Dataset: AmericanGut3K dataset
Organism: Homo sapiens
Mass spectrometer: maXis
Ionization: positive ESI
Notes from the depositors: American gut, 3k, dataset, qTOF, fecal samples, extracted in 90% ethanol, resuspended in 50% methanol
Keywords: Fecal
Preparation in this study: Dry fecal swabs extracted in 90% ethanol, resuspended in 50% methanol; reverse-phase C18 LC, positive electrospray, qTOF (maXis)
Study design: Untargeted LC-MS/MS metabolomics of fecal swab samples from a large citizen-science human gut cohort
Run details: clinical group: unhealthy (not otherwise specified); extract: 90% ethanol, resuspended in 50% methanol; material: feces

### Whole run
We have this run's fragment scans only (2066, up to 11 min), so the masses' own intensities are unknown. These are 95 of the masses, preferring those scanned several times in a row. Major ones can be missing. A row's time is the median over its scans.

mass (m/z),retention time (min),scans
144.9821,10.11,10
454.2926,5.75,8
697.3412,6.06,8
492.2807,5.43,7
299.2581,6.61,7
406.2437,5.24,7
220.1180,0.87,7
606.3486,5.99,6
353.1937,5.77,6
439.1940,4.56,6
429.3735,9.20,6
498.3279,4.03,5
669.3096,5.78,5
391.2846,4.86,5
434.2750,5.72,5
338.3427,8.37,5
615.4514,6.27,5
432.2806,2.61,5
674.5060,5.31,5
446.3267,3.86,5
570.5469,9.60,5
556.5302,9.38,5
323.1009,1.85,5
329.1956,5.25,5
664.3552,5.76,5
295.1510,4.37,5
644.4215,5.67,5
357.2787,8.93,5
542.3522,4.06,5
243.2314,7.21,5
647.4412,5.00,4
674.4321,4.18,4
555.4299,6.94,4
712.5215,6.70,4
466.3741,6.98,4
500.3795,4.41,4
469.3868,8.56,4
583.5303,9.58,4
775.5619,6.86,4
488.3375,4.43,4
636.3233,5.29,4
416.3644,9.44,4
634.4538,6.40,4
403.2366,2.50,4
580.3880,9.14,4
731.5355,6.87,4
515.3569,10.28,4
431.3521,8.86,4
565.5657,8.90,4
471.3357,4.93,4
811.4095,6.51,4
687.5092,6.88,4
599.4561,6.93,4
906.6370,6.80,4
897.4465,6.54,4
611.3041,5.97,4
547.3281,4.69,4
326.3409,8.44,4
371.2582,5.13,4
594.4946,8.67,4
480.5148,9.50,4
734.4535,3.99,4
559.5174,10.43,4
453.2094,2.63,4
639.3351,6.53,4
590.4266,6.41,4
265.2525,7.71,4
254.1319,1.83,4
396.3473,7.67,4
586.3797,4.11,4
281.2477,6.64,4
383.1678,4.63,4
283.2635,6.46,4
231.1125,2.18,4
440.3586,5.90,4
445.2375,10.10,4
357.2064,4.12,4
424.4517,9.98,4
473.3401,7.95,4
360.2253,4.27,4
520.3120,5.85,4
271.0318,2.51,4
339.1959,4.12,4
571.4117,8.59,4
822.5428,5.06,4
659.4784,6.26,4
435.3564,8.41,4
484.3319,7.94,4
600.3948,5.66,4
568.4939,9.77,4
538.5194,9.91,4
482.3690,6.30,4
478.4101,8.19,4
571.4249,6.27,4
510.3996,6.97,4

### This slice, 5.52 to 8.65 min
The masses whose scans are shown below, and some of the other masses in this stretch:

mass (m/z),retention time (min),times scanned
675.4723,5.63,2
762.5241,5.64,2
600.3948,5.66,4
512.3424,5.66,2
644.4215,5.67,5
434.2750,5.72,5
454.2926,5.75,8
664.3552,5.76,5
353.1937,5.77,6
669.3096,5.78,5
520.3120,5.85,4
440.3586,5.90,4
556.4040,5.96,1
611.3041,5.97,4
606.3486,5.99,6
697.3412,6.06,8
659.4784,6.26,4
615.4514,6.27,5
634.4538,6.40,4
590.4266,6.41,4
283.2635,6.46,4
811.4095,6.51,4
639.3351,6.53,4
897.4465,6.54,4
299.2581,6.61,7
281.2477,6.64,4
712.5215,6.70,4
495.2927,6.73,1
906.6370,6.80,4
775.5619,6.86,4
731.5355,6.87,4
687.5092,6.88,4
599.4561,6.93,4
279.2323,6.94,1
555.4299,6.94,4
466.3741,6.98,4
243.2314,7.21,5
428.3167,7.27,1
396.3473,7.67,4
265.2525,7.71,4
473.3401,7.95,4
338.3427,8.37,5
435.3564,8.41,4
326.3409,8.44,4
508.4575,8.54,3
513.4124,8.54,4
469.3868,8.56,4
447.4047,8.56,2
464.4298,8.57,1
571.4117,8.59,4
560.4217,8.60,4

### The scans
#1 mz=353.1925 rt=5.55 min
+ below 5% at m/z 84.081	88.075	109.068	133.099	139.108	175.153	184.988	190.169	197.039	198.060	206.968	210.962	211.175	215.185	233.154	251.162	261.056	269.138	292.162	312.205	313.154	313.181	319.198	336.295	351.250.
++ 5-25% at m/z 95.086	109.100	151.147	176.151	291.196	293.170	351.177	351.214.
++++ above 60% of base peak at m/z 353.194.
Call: Mass differences fit C2H4O2 to 293.170. By mass alone: 151.147 C11H19+, 95.086 C7H11+, 88.075 C4H10NO+, 84.081 C5H10N+. Commonly read as 84.081 (lysine or pipecolate immonium), though other structures fit. Formula: undetermined. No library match.

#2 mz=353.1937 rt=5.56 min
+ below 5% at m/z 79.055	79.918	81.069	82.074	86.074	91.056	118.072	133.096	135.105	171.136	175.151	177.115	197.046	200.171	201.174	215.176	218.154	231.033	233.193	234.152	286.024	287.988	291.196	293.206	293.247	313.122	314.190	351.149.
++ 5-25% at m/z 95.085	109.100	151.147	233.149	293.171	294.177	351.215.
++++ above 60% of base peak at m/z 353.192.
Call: Composition C17H30NaO6+; not identified further. A better scan would help confirm this.

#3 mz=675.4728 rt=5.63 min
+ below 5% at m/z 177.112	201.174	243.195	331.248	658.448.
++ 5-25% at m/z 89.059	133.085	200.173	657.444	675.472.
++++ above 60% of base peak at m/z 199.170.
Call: Tentatively CCCCCCCCCC(=O)OCCOCCOCCOCCOCCOCCOCCOCCOCCOCCOCCO (C32H64O13, [M+NH4]+). Likely class: Fatty Acyls. What was isolated is the M+1 isotope of that ion.

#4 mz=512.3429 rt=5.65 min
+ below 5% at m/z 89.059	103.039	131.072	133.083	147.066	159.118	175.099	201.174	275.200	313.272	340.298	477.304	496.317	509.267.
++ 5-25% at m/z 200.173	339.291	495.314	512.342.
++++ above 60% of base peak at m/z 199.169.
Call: Tentatively CCCCCCCCCC(=O)OCCOCCOCCOCCOCCOCCOCC(=O)O (C24H46O10, [M+NH4]+).
Fragment ions:
512.342 = precursor
495.314 = C24H47O10+
199.169 = C12H23O2+
Possible structures for C24H46O10 [M+NH4]+ (probability):
0.61 CCCCCCCCCC(=O)OCCOCCOCCOCCOCCOCCOCC(=O)O
0.39 other

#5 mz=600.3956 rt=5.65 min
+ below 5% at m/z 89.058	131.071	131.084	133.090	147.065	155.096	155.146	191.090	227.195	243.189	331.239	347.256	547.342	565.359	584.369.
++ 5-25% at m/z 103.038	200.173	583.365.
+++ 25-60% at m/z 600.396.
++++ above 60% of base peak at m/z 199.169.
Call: [M+NH4]+ of C28H54O12, probably CCCCCCCCCC(=O)OCCOCCOCCOCCOCCOCCOCCOCCOCC(=O)O. Likely class: Carboxylic acids and derivatives.
Fragment ions:
600.396 = precursor
583.365 = C28H55O12+
199.169 = C12H23O2+ (*CCOC(=O)CCCCCCCCC)
103.038 = C4H7O3+ (*CCOCC(=O)O)
Possible structures for C28H54O12 [M+NH4]+ (probability):
0.79 CCCCCCCCCC(=O)OCCOCCOCCOCCOCCOCCOCCOCCOCC(=O)O
0.21 other

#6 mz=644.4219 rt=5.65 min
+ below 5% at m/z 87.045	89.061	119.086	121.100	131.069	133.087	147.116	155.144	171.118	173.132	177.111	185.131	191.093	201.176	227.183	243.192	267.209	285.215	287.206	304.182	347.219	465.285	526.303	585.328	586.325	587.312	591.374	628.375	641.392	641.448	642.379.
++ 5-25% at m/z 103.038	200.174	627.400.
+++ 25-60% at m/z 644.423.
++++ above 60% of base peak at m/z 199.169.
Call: [M+NH4]+ of C30H58O13, probably CCCCCCCCCC(=O)OCCOCCOCCOCCOCCOCCOCCOCCOCCOCC(=O)O. Likely class: Carboxylic acids and derivatives.
Fragment ions:
644.423 = precursor
199.169 = C12H23O2+ (*CCOC(=O)CCCCCCCCC)
103.038 = C4H7O3+ (*CCOCC(=O)O)
Possible structures for C30H58O13 [M+NH4]+ (probability):
0.76 CCCCCCCCCC(=O)OCCOCCOCCOCCOCCOCCOCCOCCOCCOCC(=O)O
0.24 other

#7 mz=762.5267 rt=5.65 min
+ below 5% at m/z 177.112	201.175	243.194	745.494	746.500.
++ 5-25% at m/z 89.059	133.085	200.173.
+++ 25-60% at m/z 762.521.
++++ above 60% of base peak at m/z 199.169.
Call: [M+NH4]+ of C36H72O15, probably CCCCCCCCCC(=O)OCCOCCOCCOCCOCCOCCOCCOCCOCCOCCOCCOCCOCCO.
Fragment ions:
762.521 = precursor
745.494 = C36H73O15+
199.169 = C12H23O2+ (*CCOC(=O)CCCCCCCCC)
89.059 = C4H9O2+ (*CCOCCO)
Possible structures for C36H72O15 [M+NH4]+ (probability):
0.73 CCCCCCCCCC(=O)OCCOCCOCCOCCOCCOCCOCCOCCOCCOCCOCCOCCOCCO
0.27 other

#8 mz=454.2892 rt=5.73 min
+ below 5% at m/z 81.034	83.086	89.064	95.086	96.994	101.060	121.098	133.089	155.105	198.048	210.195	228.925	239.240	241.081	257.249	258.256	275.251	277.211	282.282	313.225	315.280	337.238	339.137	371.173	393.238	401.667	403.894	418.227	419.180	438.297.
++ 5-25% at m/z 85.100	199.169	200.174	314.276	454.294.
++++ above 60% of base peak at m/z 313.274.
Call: Composition C21H45NO7P+; not identified further. Likely class: Glycerophospholipids.
Fragment ions:
454.294 = precursor
313.274 = C19H37O3+
199.169 = C12H23O2+
85.100 = C6H13+

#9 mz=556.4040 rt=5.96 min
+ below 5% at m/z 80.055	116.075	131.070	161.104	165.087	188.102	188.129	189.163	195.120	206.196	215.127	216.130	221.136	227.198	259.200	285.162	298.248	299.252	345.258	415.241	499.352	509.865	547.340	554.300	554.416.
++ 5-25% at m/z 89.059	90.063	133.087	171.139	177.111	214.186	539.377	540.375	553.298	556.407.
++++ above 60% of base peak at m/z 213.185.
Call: C27H58NO10+; most likely C27H54O10 as [M+NH4]+. No structure assigned.
Fragment ions:
556.407 = precursor
540.375 = C26H54NO10+
539.377 = C27H55O10+
213.185 = C13H25O2+
89.059 = C4H9O2+
Possible structures for C27H54O10 [M+NH4]+ (probability):
0.18 CCCCCCCCCCC(=O)OCCOCCOCCOCCOCCOCCOCCOCCO (in silico)
0.82 other

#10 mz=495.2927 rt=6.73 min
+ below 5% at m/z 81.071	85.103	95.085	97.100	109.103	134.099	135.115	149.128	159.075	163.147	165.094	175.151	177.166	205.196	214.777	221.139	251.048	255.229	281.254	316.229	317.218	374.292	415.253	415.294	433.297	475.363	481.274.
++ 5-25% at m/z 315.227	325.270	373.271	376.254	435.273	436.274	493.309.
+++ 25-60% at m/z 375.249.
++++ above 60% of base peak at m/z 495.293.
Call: C25H44NaO8+; most likely C25H44O8 as [M+Na]+. No structure assigned.
Fragment ions:
495.293 = precursor
481.274 = C24H42NaO8+
375.249 = C21H36NaO4+
325.270 = C18H38NaO3+
315.227 = C19H32NaO2+
163.147 = C12H19+
97.100 = C7H13+
95.085 = C7H11+

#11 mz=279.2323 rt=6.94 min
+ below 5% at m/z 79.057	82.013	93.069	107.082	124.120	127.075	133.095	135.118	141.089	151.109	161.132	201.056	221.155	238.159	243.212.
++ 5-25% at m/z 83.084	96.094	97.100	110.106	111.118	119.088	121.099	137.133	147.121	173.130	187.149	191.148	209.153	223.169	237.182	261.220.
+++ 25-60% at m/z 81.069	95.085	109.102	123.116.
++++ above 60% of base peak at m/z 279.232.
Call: Composition C18H31O2+; not identified further. Likely class: Fatty Acyls.
Fragment ions:
279.232 = precursor
261.220 = C18H29O+
223.169 = C14H23O2+
209.153 = C13H21O2+
161.132 = C12H17+
137.133 = C10H17+
127.075 = C7H11O2+
123.116 = C9H15+
109.102 = C8H13+
95.085 = C7H11+
93.069 = C7H9+
81.069 = C6H9+

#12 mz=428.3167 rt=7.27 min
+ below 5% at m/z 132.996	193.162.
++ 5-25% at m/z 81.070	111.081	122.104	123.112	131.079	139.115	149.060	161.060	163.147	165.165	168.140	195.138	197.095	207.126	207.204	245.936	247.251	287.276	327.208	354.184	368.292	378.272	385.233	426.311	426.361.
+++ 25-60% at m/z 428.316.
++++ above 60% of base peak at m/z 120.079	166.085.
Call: C27H42NO3+; most likely C27H41NO3 as [M+H]+. No structure assigned. Likely class: Carboxylic acids and derivatives.
Fragment ions:
368.292 = C25H38NO+
197.095 = C14H13O+
195.138 = C12H19O2+
166.085 = C9H12NO2+
163.147 = C12H19+
161.060 = C10H9O2+
149.060 = C9H9O2+
81.070 = C6H9+

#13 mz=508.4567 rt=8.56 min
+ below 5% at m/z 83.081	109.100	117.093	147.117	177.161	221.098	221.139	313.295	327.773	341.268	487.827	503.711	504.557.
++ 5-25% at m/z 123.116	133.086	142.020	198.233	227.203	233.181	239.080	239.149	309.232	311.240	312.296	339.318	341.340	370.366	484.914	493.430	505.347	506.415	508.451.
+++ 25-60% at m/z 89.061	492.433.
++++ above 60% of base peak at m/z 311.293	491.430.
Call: Ion formula probably C28H62NO6+. This ion alone may not settle the call.

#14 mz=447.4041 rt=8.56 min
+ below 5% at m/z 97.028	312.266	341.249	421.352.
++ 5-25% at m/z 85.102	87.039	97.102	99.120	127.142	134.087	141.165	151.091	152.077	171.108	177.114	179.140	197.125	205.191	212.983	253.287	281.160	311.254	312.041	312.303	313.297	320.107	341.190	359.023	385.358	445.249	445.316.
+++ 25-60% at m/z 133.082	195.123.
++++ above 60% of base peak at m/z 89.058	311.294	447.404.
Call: Ion formula probably C26H55O5+. A better scan would help confirm this. Much of the strong signal is not assigned to this ion.

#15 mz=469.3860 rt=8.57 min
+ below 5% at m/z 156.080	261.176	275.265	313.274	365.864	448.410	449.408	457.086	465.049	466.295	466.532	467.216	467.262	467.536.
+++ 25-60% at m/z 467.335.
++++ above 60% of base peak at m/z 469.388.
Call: Ion formula probably C26H54NaO5+. This ion alone may not settle the call.

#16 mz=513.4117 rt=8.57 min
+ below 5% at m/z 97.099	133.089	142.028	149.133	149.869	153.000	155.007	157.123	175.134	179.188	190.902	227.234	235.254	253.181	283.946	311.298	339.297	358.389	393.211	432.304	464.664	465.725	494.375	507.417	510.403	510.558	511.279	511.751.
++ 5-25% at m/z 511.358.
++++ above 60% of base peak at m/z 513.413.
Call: Composition C28H58NaO6+; not identified further. This ion alone may not settle the call.

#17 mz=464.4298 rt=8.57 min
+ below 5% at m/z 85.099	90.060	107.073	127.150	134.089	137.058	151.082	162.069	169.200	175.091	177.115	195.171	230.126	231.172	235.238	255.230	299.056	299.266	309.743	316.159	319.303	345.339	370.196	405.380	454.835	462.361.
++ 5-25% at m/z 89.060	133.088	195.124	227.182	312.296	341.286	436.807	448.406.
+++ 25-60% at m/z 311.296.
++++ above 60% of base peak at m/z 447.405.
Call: [M+NH4]+ of C26H54O5; a weak lead is 2-[2-[2-(2-octadecoxyethoxy)ethoxy]ethoxy]ethanol, CCCCCCCCCCCCCCCCCCOCCOCCOCCOCCO or something close to it.

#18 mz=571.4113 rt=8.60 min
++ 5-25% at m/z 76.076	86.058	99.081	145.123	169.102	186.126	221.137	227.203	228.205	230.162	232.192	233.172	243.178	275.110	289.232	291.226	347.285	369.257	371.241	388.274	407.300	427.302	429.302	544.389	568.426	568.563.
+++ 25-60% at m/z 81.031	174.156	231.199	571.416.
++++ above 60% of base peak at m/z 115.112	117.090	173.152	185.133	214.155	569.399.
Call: By mass alone: 145.123 C8H17O2+, 115.112 C7H15O+, 99.081 C6H11O+, 76.076 C3H10NO+. Formula: undetermined. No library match.

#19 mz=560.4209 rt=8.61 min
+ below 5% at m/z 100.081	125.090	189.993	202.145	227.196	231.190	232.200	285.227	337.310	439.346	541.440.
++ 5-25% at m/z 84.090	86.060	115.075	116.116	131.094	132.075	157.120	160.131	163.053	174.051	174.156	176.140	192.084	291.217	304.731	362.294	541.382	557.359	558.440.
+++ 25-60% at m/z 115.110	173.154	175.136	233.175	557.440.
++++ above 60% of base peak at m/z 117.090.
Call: By mass alone: 173.154 C10H21O2+, 115.075 C6H11O2+, 86.060 C4H8NO+. Formula: undetermined. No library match.

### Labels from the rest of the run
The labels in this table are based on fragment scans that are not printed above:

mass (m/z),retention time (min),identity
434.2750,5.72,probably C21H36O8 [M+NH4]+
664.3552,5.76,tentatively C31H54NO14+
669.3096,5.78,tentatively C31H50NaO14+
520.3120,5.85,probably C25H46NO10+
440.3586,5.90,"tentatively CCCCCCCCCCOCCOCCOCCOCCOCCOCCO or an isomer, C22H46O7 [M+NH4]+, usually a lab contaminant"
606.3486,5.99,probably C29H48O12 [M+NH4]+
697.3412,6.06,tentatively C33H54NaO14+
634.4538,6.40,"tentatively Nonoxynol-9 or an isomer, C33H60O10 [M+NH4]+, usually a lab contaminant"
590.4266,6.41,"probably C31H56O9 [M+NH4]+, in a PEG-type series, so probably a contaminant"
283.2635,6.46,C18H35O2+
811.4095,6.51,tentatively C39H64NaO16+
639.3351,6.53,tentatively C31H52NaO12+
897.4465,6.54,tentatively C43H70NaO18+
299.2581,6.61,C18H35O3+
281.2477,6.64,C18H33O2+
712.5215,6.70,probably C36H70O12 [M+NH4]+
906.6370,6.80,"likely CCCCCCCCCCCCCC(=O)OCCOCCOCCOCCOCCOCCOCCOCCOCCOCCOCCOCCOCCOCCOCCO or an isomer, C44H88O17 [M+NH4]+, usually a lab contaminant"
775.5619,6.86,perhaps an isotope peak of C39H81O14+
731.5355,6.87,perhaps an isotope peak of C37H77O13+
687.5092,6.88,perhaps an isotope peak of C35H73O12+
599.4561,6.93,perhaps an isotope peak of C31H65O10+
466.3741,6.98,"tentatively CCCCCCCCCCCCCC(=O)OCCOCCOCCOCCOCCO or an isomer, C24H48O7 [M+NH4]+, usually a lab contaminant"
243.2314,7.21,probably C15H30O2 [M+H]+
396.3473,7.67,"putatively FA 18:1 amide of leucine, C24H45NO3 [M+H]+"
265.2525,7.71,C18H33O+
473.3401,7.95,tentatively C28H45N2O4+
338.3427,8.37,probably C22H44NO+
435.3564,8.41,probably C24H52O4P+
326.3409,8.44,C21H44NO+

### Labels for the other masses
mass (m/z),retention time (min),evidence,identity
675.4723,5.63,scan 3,"perhaps an isotope peak of C32H68NO13+, in a PEG-type series, so probably a contaminant"
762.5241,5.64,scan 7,"likely CCCCCCCCCC(=O)OCCOCCOCCOCCOCCOCCOCCOCCOCCOCCOCCOCCOCCO, C36H72O15 [M+NH4]+, usually a lab contaminant"
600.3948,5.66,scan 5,"likely CCCCCCCCCC(=O)OCCOCCOCCOCCOCCOCCOCCOCCOCC(=O)O, C28H54O12 [M+NH4]+, usually a lab contaminant"
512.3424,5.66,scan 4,"tentatively CCCCCCCCCC(=O)OCCOCCOCCOCCOCCOCCOCC(=O)O, C24H46O10 [M+NH4]+, usually a lab contaminant"
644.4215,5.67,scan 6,"likely CCCCCCCCCC(=O)OCCOCCOCCOCCOCCOCCOCCOCCOCCOCC(=O)O, C30H58O13 [M+NH4]+, usually a lab contaminant"
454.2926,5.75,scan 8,C21H45NO7P+
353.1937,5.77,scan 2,probably C17H30NaO6+
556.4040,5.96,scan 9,probably C27H54O10 [M+NH4]+
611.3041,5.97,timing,probably [M+Na]+ of the molecule that gives 606.3486 (C29H48O12)
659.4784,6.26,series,"probably a PEG-type polymer or detergent, in a series with steps of C2H4O"
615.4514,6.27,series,"probably a PEG-type polymer or detergent, in a series with steps of C2H4O"
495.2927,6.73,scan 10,probably C25H44O8 [M+Na]+
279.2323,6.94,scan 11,C18H31O2+
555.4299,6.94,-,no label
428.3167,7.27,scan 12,probably C27H41NO3 [M+H]+
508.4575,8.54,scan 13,tentatively C28H62NO6+
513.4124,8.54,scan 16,probably C28H58NaO6+
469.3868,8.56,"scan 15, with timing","probably [M+Na]+ of the molecule that gives 464.4298 (C26H54O5), usually a lab contaminant"
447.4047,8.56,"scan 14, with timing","probably [M+H]+ of the molecule that gives 464.4298 (C26H54O5), usually a lab contaminant"
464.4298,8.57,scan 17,"tentatively 2-[2-[2-(2-octadecoxyethoxy)ethoxy]ethoxy]ethanol or an isomer, C26H54O5 [M+NH4]+, usually a lab contaminant"
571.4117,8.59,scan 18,no label
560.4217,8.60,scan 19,no label

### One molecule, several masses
- At 5.99 min, 2 masses probably come from one molecule, C29H48O12: 606.3486 [M+NH4]+ and 611.3041 [M+Na]+.
- At 8.57 min, 3 masses probably come from one molecule, tentatively 2-[2-[2-(2-octadecoxyethoxy)ethoxy]ethoxy]ethanol or an isomer (C26H54O5), usually a lab contaminant: 464.4298 [M+NH4]+, 447.4047 [M+H]+ and 469.3868 [M+Na]+.